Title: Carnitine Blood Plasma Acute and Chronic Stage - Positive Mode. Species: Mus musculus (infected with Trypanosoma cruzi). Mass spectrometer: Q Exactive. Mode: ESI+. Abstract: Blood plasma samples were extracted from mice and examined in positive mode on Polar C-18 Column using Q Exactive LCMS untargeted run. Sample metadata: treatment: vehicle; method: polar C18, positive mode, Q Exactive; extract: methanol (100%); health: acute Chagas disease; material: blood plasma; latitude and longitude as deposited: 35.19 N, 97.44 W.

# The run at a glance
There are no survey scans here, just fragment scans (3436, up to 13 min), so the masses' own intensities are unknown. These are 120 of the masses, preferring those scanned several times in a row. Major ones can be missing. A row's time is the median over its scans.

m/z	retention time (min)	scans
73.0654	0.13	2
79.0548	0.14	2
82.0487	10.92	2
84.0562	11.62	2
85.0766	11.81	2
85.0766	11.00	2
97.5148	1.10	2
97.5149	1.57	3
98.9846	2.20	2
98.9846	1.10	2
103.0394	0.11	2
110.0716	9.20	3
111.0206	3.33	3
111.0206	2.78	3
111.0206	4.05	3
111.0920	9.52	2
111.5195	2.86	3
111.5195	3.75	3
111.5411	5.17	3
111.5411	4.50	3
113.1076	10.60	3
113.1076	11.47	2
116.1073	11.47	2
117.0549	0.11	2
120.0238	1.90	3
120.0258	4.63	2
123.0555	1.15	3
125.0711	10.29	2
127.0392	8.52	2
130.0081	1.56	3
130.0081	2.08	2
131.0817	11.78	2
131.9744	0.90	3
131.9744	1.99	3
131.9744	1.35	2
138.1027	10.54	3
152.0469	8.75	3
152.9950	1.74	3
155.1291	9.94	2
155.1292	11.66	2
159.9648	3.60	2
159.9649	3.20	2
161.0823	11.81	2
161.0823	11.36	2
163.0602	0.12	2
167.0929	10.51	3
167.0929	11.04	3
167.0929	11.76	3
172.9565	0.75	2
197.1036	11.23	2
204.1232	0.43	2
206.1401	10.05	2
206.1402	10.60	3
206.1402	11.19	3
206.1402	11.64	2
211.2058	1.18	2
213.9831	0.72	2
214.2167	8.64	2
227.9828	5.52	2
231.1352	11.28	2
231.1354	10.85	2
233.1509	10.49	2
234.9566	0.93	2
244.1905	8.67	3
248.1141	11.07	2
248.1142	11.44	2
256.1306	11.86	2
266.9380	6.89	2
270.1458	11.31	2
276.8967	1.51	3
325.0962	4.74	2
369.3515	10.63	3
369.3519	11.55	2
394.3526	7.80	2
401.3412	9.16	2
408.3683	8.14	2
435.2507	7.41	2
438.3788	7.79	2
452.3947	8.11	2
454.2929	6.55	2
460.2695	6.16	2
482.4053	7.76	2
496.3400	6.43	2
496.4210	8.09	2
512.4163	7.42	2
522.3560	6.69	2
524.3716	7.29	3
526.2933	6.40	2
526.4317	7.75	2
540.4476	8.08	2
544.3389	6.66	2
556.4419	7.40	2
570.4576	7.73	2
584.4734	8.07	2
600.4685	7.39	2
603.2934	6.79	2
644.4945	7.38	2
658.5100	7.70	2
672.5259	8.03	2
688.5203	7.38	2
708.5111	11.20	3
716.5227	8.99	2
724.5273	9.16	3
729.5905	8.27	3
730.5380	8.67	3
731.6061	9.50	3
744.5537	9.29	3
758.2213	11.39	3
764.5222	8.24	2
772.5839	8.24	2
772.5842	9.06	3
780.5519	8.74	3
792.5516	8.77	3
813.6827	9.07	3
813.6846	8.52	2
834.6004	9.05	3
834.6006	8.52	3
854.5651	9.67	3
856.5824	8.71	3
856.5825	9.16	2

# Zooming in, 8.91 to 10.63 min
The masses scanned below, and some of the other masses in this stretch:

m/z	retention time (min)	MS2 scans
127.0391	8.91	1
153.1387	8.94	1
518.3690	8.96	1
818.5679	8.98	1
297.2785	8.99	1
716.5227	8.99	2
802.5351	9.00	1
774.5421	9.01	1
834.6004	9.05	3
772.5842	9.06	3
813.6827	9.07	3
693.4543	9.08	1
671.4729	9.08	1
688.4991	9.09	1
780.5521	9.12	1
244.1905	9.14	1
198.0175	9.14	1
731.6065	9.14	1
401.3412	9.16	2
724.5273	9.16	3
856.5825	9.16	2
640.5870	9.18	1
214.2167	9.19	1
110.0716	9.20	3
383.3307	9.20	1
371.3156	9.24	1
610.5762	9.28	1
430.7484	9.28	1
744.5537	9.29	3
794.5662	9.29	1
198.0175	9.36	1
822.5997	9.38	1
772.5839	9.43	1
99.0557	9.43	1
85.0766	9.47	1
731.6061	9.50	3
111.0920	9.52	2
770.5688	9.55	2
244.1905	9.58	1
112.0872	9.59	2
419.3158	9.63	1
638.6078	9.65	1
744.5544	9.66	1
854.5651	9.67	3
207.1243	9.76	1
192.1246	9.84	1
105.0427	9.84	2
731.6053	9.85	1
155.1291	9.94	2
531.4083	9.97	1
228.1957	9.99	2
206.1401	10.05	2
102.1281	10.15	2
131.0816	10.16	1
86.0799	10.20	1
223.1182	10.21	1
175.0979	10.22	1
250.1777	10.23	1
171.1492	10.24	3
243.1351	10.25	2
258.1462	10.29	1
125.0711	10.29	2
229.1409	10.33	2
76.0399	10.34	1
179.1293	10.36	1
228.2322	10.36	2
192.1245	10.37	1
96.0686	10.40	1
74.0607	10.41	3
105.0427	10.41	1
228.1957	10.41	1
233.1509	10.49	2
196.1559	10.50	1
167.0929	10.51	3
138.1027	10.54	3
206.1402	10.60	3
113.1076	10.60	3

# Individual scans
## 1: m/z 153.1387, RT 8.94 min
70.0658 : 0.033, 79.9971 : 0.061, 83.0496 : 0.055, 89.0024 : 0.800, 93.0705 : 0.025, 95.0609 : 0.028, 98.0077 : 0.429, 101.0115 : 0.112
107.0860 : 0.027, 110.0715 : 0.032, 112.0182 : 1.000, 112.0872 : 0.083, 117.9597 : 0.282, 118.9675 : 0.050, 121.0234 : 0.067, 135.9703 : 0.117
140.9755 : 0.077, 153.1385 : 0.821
Ion formula C9H17N2+; adduct and structure open. This ion alone may not settle the call. Much of the strong signal is not assigned to this ion.

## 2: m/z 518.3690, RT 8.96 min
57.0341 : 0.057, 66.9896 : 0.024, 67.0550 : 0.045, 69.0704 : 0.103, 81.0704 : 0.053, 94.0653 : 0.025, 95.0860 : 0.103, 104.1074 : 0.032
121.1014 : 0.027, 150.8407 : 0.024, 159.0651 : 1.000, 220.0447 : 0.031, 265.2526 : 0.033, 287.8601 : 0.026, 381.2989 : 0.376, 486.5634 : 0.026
C27H52NO8+; most likely C27H48O8 as [M+NH4]+. No structure assigned. Confidence 0.97.
Ranked candidates for C27H48O8 [M+NH4]+: 2,3-diacetyloxypropyl 12-acetyloxyoctadecanoate, CCCCCCC(CCCCCCCCCCC(=O)OCC(COC(C)=O)OC(C)=O)OC(C)=O, p=45%; 1,3-diacetyloxypropan-2-yl 12-acetyloxyoctadecanoate, CCCCCCC(CCCCCCCCCCC(=O)OC(COC(C)=O)COC(C)=O)OC(C)=O, p=7%; CCCCCCCC(CCCCCCCCCC(=O)OCC(COC(C)=O)OC(C)=O)OC(C)=O, p=6%; 2,3-diacetyloxypropyl 9-acetyloxyoctadecanoate, CCCCCCCCCC(CCCCCCCC(=O)OCC(COC(C)=O)OC(C)=O)OC(C)=O, p=4%; 1,3-diacetyloxypropan-2-yl 10-acetyloxyoctadecanoate, CCCCCCCCC(CCCCCCCCC(=O)OC(COC(C)=O)COC(C)=O)OC(C)=O, p=3%; none of these, p=35%
Assigned peaks: 57.0341 C3H5O+; 67.0550 C5H7+; 69.0704 C5H9+; 81.0704 C6H9+; 95.0860 C7H11+; 159.0651 C7H11O4+

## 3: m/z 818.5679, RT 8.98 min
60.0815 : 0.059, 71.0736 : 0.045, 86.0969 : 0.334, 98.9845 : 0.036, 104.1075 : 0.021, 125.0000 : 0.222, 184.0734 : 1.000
Ion formula C47H81NO8P+; adduct and structure open. Confidence 0.94.
Assigned peaks: 60.0815 C3H10N+; 86.0969 C5H12N+; 125.0000 C2H6O4P+; 184.0734 C5H15NO4P+

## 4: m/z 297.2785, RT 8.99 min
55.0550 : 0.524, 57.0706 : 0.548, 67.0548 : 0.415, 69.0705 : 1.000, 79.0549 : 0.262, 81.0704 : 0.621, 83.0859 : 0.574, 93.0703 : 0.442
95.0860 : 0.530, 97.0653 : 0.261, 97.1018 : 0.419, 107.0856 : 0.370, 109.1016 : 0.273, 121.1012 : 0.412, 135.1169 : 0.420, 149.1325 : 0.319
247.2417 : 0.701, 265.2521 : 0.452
A weak lead: FA 18:1 methyl ester, C19H36O2, [M+H]+. Confidence 0.65.
Assigned peaks: 55.0550 C4H7+; 57.0706 C4H9+; 67.0548 C5H7+; 69.0705 C5H9+; 79.0549 C6H7+; 81.0704 C6H9+; 83.0859 C6H11+; 93.0703 C7H9+; 95.0860 C7H11+; 97.0653 C6H9O+; 97.1018 C7H13+; 107.0856 C8H11+; 109.1016 C8H13+; 121.1012 C9H13+; 135.1169 C10H15+; 149.1325 C11H17+; 247.2417 C18H31+; 265.2521 C18H33O+ (loss of CH4O)

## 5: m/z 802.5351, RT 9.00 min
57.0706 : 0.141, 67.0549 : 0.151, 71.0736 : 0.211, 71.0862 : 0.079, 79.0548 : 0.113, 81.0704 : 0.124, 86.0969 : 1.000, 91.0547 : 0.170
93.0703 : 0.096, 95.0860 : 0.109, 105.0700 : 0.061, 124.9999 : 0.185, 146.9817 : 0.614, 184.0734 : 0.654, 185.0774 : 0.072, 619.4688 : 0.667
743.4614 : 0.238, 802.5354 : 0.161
Ion formula C44H78NNaO8P+; adduct and structure open. Confidence 0.97.
Assigned peaks: 57.0706 C4H9+; 67.0549 C5H7+; 71.0862 C5H11+; 79.0548 C6H7+; 81.0704 C6H9+; 86.0969 C5H12N+; 91.0547 C7H7+; 93.0703 C7H9+; 95.0860 C7H11+; 105.0700 C8H9+; 146.9817 C2H5NaO4P+; 743.4614 C41H69NaO8P+ (loss of C3H9N); 802.5354 precursor

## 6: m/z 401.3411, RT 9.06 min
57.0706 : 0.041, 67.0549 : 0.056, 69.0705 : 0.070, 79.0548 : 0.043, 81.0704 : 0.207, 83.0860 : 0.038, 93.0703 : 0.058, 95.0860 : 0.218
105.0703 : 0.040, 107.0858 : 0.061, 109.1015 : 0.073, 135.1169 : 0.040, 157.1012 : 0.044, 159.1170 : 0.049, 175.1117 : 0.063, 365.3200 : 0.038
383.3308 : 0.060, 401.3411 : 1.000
Ion formula C27H45O2+; adduct and structure open. Confidence 1.00.
Assigned peaks: 57.0706 C4H9+; 67.0549 C5H7+; 69.0705 C5H9+; 79.0548 C6H7+; 81.0704 C6H9+; 83.0860 C6H11+; 93.0703 C7H9+; 95.0860 C7H11+; 105.0703 C8H9+; 107.0858 C8H11+; 109.1015 C8H13+; 135.1169 C10H15+; 157.1012 C12H13+; 159.1170 C12H15+; 175.1117 C12H15O+; 365.3200 C27H41+ (loss of 2 H2O); 383.3308 C27H43O+ (loss of H2O); 401.3411 precursor

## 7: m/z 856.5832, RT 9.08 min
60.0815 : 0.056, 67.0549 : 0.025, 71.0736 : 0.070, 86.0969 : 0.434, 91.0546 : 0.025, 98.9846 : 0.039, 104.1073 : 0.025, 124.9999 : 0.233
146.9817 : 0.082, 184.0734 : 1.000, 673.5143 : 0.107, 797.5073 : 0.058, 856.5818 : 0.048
[M+H]+ of PC 42:9, C50H82NO8P. Confidence 0.97.
Assigned peaks: 60.0815 C3H10N+; 86.0969 C5H12N+; 124.9999 C2H6O4P+; 184.0734 C5H15NO4P+; 856.5818 precursor

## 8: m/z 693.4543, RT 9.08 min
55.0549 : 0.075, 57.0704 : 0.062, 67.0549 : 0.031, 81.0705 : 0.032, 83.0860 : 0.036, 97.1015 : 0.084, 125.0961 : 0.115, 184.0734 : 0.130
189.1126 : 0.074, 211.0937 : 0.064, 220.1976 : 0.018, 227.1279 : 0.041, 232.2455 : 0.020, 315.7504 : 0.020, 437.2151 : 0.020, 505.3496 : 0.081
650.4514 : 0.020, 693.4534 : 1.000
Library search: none. No formula scored well. Losses from the precursor: HNCO to 650.4514. Low-mass fragments fit 97.1015 C7H13+, 83.0860 C6H11+, 81.0705 C6H9+, 67.0549 C5H7+, 57.0704 C4H9+, 55.0549 C4H7+.

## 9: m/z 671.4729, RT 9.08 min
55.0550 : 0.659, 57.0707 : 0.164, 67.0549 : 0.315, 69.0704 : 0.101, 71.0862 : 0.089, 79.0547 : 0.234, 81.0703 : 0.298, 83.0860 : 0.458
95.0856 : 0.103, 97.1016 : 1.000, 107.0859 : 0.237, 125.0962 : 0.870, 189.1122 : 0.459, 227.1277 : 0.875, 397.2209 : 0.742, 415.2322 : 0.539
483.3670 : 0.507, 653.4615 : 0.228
Best ion formula, uncertain: C37H67O10+.
Assigned peaks: 55.0550 C4H7+; 57.0707 C4H9+; 67.0549 C5H7+; 69.0704 C5H9+; 71.0862 C5H11+; 79.0547 C6H7+; 81.0703 C6H9+; 83.0860 C6H11+; 95.0856 C7H11+; 97.1016 C7H13+; 107.0859 C8H11+; 125.0962 C8H13O+; 189.1122 C9H17O4+; 227.1277 C12H19O4+; 415.2322 C21H35O8+; 653.4615 C37H65O9+ (loss of H2O)

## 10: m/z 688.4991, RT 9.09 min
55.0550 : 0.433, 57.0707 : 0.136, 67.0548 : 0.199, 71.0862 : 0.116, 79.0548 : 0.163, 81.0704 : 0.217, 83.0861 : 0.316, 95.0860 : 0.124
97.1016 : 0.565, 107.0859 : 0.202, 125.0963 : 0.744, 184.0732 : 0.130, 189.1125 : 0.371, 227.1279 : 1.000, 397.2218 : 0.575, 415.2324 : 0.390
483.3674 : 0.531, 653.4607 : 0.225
Best ion formula, uncertain: C37H70NO10+.
Assigned peaks: 55.0550 C4H7+; 57.0707 C4H9+; 67.0548 C5H7+; 71.0862 C5H11+; 79.0548 C6H7+; 81.0704 C6H9+; 83.0861 C6H11+; 95.0860 C7H11+; 97.1016 C7H13+; 107.0859 C8H11+; 125.0963 C8H13O+; 189.1125 C9H17O4+; 227.1279 C12H19O4+; 415.2324 C21H35O8+; 483.3674 C28H51O6+

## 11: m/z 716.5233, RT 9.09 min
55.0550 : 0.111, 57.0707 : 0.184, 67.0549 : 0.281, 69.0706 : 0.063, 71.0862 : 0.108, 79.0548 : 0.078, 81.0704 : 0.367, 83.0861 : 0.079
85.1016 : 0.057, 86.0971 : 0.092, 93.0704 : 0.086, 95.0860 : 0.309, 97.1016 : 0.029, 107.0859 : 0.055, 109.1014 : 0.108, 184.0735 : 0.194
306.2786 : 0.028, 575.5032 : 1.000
Ion formula C39H75NO8P+; adduct and structure open. Confidence 1.00.
Assigned peaks: 55.0550 C4H7+; 57.0707 C4H9+; 67.0549 C5H7+; 69.0706 C5H9+; 71.0862 C5H11+; 79.0548 C6H7+; 81.0704 C6H9+; 83.0861 C6H11+; 85.1016 C6H13+; 86.0971 C5H12N+; 93.0704 C7H9+; 95.0860 C7H11+; 107.0859 C8H11+; 109.1014 C8H13+; 184.0735 C5H15NO4P+; 575.5032 C37H67O4+

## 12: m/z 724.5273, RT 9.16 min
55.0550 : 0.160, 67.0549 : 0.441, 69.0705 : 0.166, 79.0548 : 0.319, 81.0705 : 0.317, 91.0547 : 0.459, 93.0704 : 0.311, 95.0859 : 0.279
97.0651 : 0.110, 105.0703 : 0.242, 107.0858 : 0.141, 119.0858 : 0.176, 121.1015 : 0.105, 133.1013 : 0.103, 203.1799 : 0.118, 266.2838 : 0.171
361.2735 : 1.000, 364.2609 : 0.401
[M+H]+ of PE O-36:5, C41H74NO7P. Confidence 0.98.
Assigned peaks: 55.0550 C4H7+; 67.0549 C5H7+; 69.0705 C5H9+; 79.0548 C6H7+; 81.0705 C6H9+; 91.0547 C7H7+; 93.0704 C7H9+; 95.0859 C7H11+; 97.0651 C6H9O+; 105.0703 C8H9+; 107.0858 C8H11+; 119.0858 C9H11+; 121.1015 C9H13+; 133.1013 C10H13+; 203.1799 C15H23+; 266.2838 C18H36N+; 361.2735 C23H37O3+; 364.2609 C18H39NO4P+

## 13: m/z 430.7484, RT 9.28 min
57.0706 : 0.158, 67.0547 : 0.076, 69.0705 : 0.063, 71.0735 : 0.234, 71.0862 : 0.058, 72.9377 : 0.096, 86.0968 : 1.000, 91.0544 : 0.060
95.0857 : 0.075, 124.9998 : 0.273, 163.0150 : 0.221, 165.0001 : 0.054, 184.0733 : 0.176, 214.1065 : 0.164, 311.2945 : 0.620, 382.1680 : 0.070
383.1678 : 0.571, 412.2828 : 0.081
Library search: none. No formula scored well. Low-mass fragments fit 95.0857 C7H11+, 91.0544 C7H7+, 86.0968 C5H12N+, 71.0862 C5H11+, 69.0705 C5H9+, 67.0547 C5H7+, 57.0706 C4H9+.

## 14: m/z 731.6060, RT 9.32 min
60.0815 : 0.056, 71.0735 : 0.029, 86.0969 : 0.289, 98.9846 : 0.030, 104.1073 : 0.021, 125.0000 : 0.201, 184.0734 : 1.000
Lipid: SM 36:1;O2 (C41H83N2O6P, [M+H]+).
Assigned peaks: 60.0815 C3H10N+; 86.0969 C5H12N+; 125.0000 C2H6O4P+; 184.0734 C5H15NO4P+

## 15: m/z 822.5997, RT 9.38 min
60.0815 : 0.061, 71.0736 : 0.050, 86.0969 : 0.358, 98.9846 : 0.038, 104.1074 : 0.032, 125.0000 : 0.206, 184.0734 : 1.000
Ion formula C47H85NO8P+; adduct and structure open. Confidence 0.99.
Assigned peaks: 60.0815 C3H10N+; 86.0969 C5H12N+; 125.0000 C2H6O4P+; 184.0734 C5H15NO4P+

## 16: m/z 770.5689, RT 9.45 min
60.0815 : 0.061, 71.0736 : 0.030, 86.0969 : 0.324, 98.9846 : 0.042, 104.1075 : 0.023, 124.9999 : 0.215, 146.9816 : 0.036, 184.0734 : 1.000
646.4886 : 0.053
C43H81NO8P+; most likely C43H80NO8P as [M+H]+. No structure assigned. Confidence 0.98.
Assigned peaks: 60.0815 C3H10N+; 86.0969 C5H12N+; 98.9846 H4O4P+; 124.9999 C2H6O4P+; 184.0734 C5H15NO4P+

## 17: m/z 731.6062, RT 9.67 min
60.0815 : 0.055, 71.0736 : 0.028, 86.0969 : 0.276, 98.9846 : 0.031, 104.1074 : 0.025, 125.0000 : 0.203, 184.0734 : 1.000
[M+H]+ of SM 36:1;O2, C41H83N2O6P (rule-based lipid annotation).
Assigned peaks: 60.0815 C3H10N+; 86.0969 C5H12N+; 125.0000 C2H6O4P+; 184.0734 C5H15NO4P+

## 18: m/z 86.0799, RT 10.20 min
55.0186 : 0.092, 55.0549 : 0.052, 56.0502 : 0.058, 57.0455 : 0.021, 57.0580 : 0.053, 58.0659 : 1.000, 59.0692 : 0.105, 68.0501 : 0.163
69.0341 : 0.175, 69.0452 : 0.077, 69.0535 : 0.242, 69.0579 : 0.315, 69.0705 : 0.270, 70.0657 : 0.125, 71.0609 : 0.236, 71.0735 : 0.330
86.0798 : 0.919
Ion formula C4H9N2+; adduct and structure open. What was isolated is the M+1 isotope of that ion. Confidence 0.98.

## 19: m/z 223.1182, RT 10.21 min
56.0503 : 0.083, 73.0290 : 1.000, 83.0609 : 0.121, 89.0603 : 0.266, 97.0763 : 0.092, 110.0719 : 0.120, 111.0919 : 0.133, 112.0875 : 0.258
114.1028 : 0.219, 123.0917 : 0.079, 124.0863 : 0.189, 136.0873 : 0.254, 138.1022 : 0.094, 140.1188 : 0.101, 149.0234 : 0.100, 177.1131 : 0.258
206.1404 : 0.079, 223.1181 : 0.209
[M+H]+ of C9H18O6, probably 2-[2-[2-(2-hydroxyethoxy)ethoxy]ethoxy]ethyl formate, O=COCCOCCOCCOCCO. Confidence 0.75.
Ranked candidates for C9H18O6 [M+H]+: 2-[2-[2-(2-hydroxyethoxy)ethoxy]ethoxy]ethyl formate, O=COCCOCCOCCOCCO, p=75%; none of these, p=25%
Assigned peaks: 73.0290 C3H5O2+; 89.0603 C4H9O2+; 177.1131 C8H17O4+ (loss of CH2O2); 223.1181 precursor

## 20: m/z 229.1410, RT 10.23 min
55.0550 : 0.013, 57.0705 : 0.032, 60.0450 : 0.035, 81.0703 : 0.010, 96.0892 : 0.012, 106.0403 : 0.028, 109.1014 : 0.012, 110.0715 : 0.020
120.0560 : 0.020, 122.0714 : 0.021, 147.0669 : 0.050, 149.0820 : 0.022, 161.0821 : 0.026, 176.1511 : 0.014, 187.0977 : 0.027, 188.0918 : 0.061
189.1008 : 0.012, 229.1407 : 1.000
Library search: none. No formula scored well. Low-mass fragments fit 122.0714 C6H8N3+, 120.0560 C6H6N3+, 110.0715 C5H8N3+, 106.0403 C5H4N3+, 57.0705 C4H9+.

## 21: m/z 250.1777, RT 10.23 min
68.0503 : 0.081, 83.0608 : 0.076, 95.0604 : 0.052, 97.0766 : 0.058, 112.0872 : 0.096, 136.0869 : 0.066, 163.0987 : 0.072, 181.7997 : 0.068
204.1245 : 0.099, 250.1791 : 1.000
Best ion formula, uncertain: C11H20N7+. This scan alone may not settle the call. Confidence 0.70.
Ranked candidates for C11H19N7 [M+H]+: CCCNCc1cn(Cc2ncnn2CC)nn1, p=7%; N=C1N=CCN1CCNCCC[N+]1=CCN=C1[NH-], p=3%; none of these, p=90%
Assigned peaks: 68.0503 C4H6N+; 83.0608 C4H7N2+; 95.0604 C5H7N2+; 97.0766 C5H9N2+; 112.0872 C5H10N3+; 136.0869 C7H10N3+; 163.0987 C8H11N4+ (loss of C3H9N3); 204.1245 C10H14N5+ (loss of CH6N2); 250.1791 precursor

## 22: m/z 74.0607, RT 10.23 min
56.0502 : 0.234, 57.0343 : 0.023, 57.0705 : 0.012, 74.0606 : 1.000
Best ion formula, uncertain: C3H8NO+. Confidence 0.89.
Ranked candidates for C3H7NO [M+H]+: 2-aminoprop-2-en-1-ol, C=C(N)CO, p=15%; N-Methylacetamide, CNC(C)=O, p=11%; Propanamide, CCC(N)=O, p=9%; 3-aminoprop-2-en-1-ol, NC=CCO, p=8%; Aminoacetone, CC(=O)CN, p=7%; none of these, p=50%
Assigned peaks: 56.0502 C3H6N+ (loss of H2O); 57.0343 C3H5O+ (loss of NH3); 74.0606 precursor

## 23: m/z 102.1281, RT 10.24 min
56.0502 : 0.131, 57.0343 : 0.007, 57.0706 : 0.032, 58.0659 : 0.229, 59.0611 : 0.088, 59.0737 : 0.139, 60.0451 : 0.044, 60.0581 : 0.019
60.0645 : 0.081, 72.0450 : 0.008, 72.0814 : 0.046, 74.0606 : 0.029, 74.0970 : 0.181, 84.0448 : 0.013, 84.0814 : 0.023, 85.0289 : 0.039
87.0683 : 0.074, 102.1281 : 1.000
Ion formula C6H16N+; adduct and structure open. Possibly formed in the source. Confidence 1.00.
Assigned peaks: 57.0706 C4H9+ (loss of C2H7N); 58.0659 C3H8N+ (loss of C3H8); 72.0814 C4H10N+ (loss of C2H6); 74.0970 C4H12N+ (loss of C2H4); 102.1281 precursor

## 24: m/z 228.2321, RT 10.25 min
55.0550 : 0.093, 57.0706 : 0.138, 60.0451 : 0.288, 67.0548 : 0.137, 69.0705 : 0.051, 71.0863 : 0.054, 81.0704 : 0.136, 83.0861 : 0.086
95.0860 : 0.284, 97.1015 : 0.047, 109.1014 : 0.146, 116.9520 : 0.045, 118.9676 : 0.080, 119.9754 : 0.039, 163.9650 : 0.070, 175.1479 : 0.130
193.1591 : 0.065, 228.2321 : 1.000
C14H30NO+; most likely C14H29NO as [M+H]+. No structure assigned. Confidence 0.86.
Ranked candidates for C14H29NO [M+H]+: Tetradecanamide, CCCCCCCCCCCCCC(N)=O, p=15%; N-dodecylacetamide, CCCCCCCCCCCCNC(C)=O, p=7%; none of these, p=78%
Assigned peaks: 55.0550 C4H7+; 57.0706 C4H9+; 60.0451 C2H6NO+; 67.0548 C5H7+; 69.0705 C5H9+; 71.0863 C5H11+; 81.0704 C6H9+; 83.0861 C6H11+; 95.0860 C7H11+; 97.1015 C7H13+; 109.1014 C8H13+; 228.2321 precursor

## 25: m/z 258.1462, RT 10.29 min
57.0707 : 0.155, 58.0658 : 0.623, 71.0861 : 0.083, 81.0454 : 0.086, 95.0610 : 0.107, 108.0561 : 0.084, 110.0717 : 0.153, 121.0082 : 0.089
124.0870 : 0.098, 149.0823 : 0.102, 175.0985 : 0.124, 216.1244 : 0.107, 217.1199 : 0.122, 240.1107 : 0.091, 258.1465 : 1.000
Best ion formula, uncertain: C12H16N7+. This scan alone may not settle the call. Confidence 0.70.
Ranked candidates for C12H15N7 [M+H]+: CC1=NC(=Nc2c(C)nn3c(C)nn(C)c23)C(C)=N1, p=31%; none of these, p=69%
Assigned peaks: 57.0707 C4H9+; 58.0658 C3H8N+; 71.0861 C5H11+; 81.0454 C4H5N2+; 95.0610 C5H7N2+; 108.0561 C5H6N3+; 110.0717 C5H8N3+; 124.0870 C6H10N3+; 149.0823 C7H9N4+; 175.0985 C9H11N4+ (loss of C3H5N3); 216.1244 C11H14N5+ (loss of CH2N2); 217.1199 C10H13N6+ (loss of C2H3N); 258.1465 precursor

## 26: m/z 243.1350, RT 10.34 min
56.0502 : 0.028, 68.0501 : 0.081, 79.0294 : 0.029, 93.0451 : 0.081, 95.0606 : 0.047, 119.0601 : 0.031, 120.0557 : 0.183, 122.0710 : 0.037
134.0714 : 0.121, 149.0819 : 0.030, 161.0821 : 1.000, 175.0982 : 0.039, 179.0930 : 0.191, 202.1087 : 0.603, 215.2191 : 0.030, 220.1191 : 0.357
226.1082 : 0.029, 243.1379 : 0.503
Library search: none. No formula scored well. Low-mass fragments fit 134.0714 C7H8N3+, 120.0557 C6H6N3+, 93.0451 C5H5N2+, 68.0501 C4H6N+.

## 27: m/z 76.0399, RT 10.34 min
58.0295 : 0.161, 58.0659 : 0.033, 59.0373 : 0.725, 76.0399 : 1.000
Best ion formula, uncertain: C2H6NO2+. Confidence 0.67.
Ranked candidates for C2H5NO2 [M+H]+: N,N-dihydroxyethenamine, C=CN(O)O, p=11%; Glycine, NCC(=O)O, p=8%; Nitroethane, CC[N+](=O)[O-], p=6%; 2-hydroxyacetamide, NC(=O)CO, p=5%; Acetohydroxamic acid, CC(=O)NO, p=4%; none of these, p=66%
Assigned peaks: 58.0295 C2H4NO+ (loss of H2O); 76.0399 precursor

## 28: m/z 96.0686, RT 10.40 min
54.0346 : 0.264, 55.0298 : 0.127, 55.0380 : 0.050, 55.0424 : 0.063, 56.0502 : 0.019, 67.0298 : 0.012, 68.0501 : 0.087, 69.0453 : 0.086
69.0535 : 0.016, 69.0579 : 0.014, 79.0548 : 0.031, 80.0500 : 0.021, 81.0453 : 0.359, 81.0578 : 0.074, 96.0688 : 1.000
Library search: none. No formula scored well. Low-mass fragments fit 81.0453 C4H5N2+, 80.0500 C5H6N+, 69.0453 C3H5N2+, 68.0501 C4H6N+, 56.0502 C3H6N+, 55.0298 C2H3N2+, 54.0346 C3H4N+.

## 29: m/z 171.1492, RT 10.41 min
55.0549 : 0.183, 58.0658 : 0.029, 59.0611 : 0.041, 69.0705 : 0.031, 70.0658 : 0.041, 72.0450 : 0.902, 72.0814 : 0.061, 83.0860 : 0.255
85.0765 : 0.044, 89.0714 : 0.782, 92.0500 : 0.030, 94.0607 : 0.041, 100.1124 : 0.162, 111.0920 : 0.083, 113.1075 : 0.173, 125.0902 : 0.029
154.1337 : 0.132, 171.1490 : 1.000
C9H19N2O+; most likely C9H18N2O as [M+H]+. No structure assigned. Confidence 0.87.
Ranked candidates for C9H18N2O [M+H]+: 3-Cyclohexyl-1,1-dimethylurea, CN(C)C(=O)NC1CCCCC1, p=27%; none of these, p=73%
Assigned peaks: 55.0549 C4H7+; 59.0611 C2H7N2+; 70.0658 C4H8N+; 72.0450 C3H6NO+ (loss of C6H13N); 72.0814 C4H10N+ (loss of C5H9NO); 83.0860 C6H11+ (loss of C3H8N2O); 85.0765 C4H9N2+ (loss of C5H10O); 89.0714 C3H9N2O+ (loss of C6H10); 100.1124 C6H14N+ (loss of C3H5NO); 111.0920 C6H11N2+ (loss of C3H8O); 113.1075 C6H13N2+ (loss of C3H6O); 171.1490 precursor

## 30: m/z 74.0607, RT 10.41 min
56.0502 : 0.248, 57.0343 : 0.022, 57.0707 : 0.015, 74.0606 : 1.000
Best ion formula, uncertain: C3H8NO+. Confidence 0.89.
Ranked candidates for C3H7NO [M+H]+: 2-aminoprop-2-en-1-ol, C=C(N)CO, p=15%; N-Methylacetamide, CNC(C)=O, p=11%; Propanamide, CCC(N)=O, p=9%; 3-aminoprop-2-en-1-ol, NC=CCO, p=8%; Aminoacetone, CC(=O)CN, p=7%; none of these, p=50%
Assigned peaks: 56.0502 C3H6N+ (loss of H2O); 57.0343 C3H5O+ (loss of NH3); 74.0606 precursor

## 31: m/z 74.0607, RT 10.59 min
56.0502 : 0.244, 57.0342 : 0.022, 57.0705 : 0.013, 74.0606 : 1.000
Best ion formula, uncertain: C3H8NO+. Confidence 0.89.
Ranked candidates for C3H7NO [M+H]+: 2-aminoprop-2-en-1-ol, C=C(N)CO, p=15%; N-Methylacetamide, CNC(C)=O, p=11%; Propanamide, CCC(N)=O, p=9%; 3-aminoprop-2-en-1-ol, NC=CCO, p=8%; Aminoacetone, CC(=O)CN, p=7%; none of these, p=50%
Assigned peaks: 56.0502 C3H6N+ (loss of H2O); 57.0342 C3H5O+ (loss of NH3); 74.0606 precursor

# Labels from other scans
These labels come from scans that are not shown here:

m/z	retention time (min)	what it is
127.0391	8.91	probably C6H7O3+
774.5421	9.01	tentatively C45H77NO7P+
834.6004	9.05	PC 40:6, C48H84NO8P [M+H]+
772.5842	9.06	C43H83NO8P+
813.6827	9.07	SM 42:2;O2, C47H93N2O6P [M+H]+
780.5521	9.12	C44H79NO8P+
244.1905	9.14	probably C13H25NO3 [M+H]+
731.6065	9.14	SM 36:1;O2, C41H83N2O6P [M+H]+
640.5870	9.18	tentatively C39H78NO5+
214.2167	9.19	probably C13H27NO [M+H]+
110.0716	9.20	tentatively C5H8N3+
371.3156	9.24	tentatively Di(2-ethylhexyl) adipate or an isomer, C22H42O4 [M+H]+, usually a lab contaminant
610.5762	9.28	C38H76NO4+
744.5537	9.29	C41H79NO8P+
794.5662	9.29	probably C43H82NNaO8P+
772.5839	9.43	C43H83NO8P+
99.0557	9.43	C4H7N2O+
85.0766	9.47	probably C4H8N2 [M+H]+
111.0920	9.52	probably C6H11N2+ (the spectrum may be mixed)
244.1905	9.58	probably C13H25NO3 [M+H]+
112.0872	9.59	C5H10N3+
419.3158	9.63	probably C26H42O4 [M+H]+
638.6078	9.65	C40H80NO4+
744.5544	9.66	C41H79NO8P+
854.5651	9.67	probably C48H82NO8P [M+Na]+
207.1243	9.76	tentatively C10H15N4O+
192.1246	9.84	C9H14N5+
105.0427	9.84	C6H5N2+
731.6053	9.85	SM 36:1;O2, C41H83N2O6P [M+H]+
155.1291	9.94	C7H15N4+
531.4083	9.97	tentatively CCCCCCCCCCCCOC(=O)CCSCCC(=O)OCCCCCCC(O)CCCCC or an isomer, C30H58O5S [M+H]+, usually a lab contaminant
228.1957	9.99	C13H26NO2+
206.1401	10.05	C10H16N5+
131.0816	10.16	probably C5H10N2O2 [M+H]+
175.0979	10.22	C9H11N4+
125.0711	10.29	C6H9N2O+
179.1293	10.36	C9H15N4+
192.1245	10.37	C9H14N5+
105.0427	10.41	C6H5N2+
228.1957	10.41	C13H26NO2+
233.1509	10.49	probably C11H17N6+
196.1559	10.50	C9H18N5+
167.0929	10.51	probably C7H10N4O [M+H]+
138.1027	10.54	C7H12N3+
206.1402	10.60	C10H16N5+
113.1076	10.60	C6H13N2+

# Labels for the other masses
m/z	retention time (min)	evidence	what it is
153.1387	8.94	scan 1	probably C9H17N2+ (the spectrum may be mixed)
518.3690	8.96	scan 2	probably C27H48O8 [M+NH4]+
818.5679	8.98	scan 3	C47H81NO8P+
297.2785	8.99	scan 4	tentatively FA 18:1 methyl ester, C19H36O2 [M+H]+
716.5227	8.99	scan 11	C39H75NO8P+
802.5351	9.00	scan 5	C44H78NNaO8P+
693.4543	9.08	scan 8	unassigned
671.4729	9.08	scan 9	tentatively C37H67O10+
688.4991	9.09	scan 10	tentatively C37H70NO10+
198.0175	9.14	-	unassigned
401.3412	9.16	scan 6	C27H45O2+
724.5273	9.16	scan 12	PE O-36:5, C41H74NO7P [M+H]+
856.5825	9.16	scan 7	PC 42:9, C50H82NO8P [M+H]+
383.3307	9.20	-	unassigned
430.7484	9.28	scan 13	unassigned
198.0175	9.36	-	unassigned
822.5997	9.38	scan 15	C47H85NO8P+
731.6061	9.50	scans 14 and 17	SM 36:1;O2, C41H83N2O6P [M+H]+
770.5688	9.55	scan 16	probably C43H80NO8P [M+H]+
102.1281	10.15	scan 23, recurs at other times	C6H16N+ (perhaps background, or a peak's tail)
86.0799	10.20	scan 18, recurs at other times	perhaps an isotope peak of C4H9N2+ (perhaps background, or a peak's tail)
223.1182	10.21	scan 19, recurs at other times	likely 2-[2-[2-(2-hydroxyethoxy)ethoxy]ethoxy]ethyl formate, C9H18O6 [M+H]+, usually a lab contaminant (perhaps background, or a peak's tail)
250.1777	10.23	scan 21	tentatively C11H20N7+
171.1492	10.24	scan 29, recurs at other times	probably C9H18N2O [M+H]+ (perhaps background, or a peak's tail)
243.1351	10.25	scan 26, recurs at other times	unassigned (perhaps background, or a peak's tail)
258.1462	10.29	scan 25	tentatively C12H16N7+
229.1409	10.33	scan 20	unassigned
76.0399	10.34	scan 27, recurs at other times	tentatively C2H6NO2+ (perhaps background, or a peak's tail)
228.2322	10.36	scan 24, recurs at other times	probably C14H29NO [M+H]+ (perhaps background, or a peak's tail)
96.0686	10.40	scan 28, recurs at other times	unassigned (perhaps background, or a peak's tail)
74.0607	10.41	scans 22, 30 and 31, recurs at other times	tentatively C3H8NO+ (perhaps background, or a peak's tail)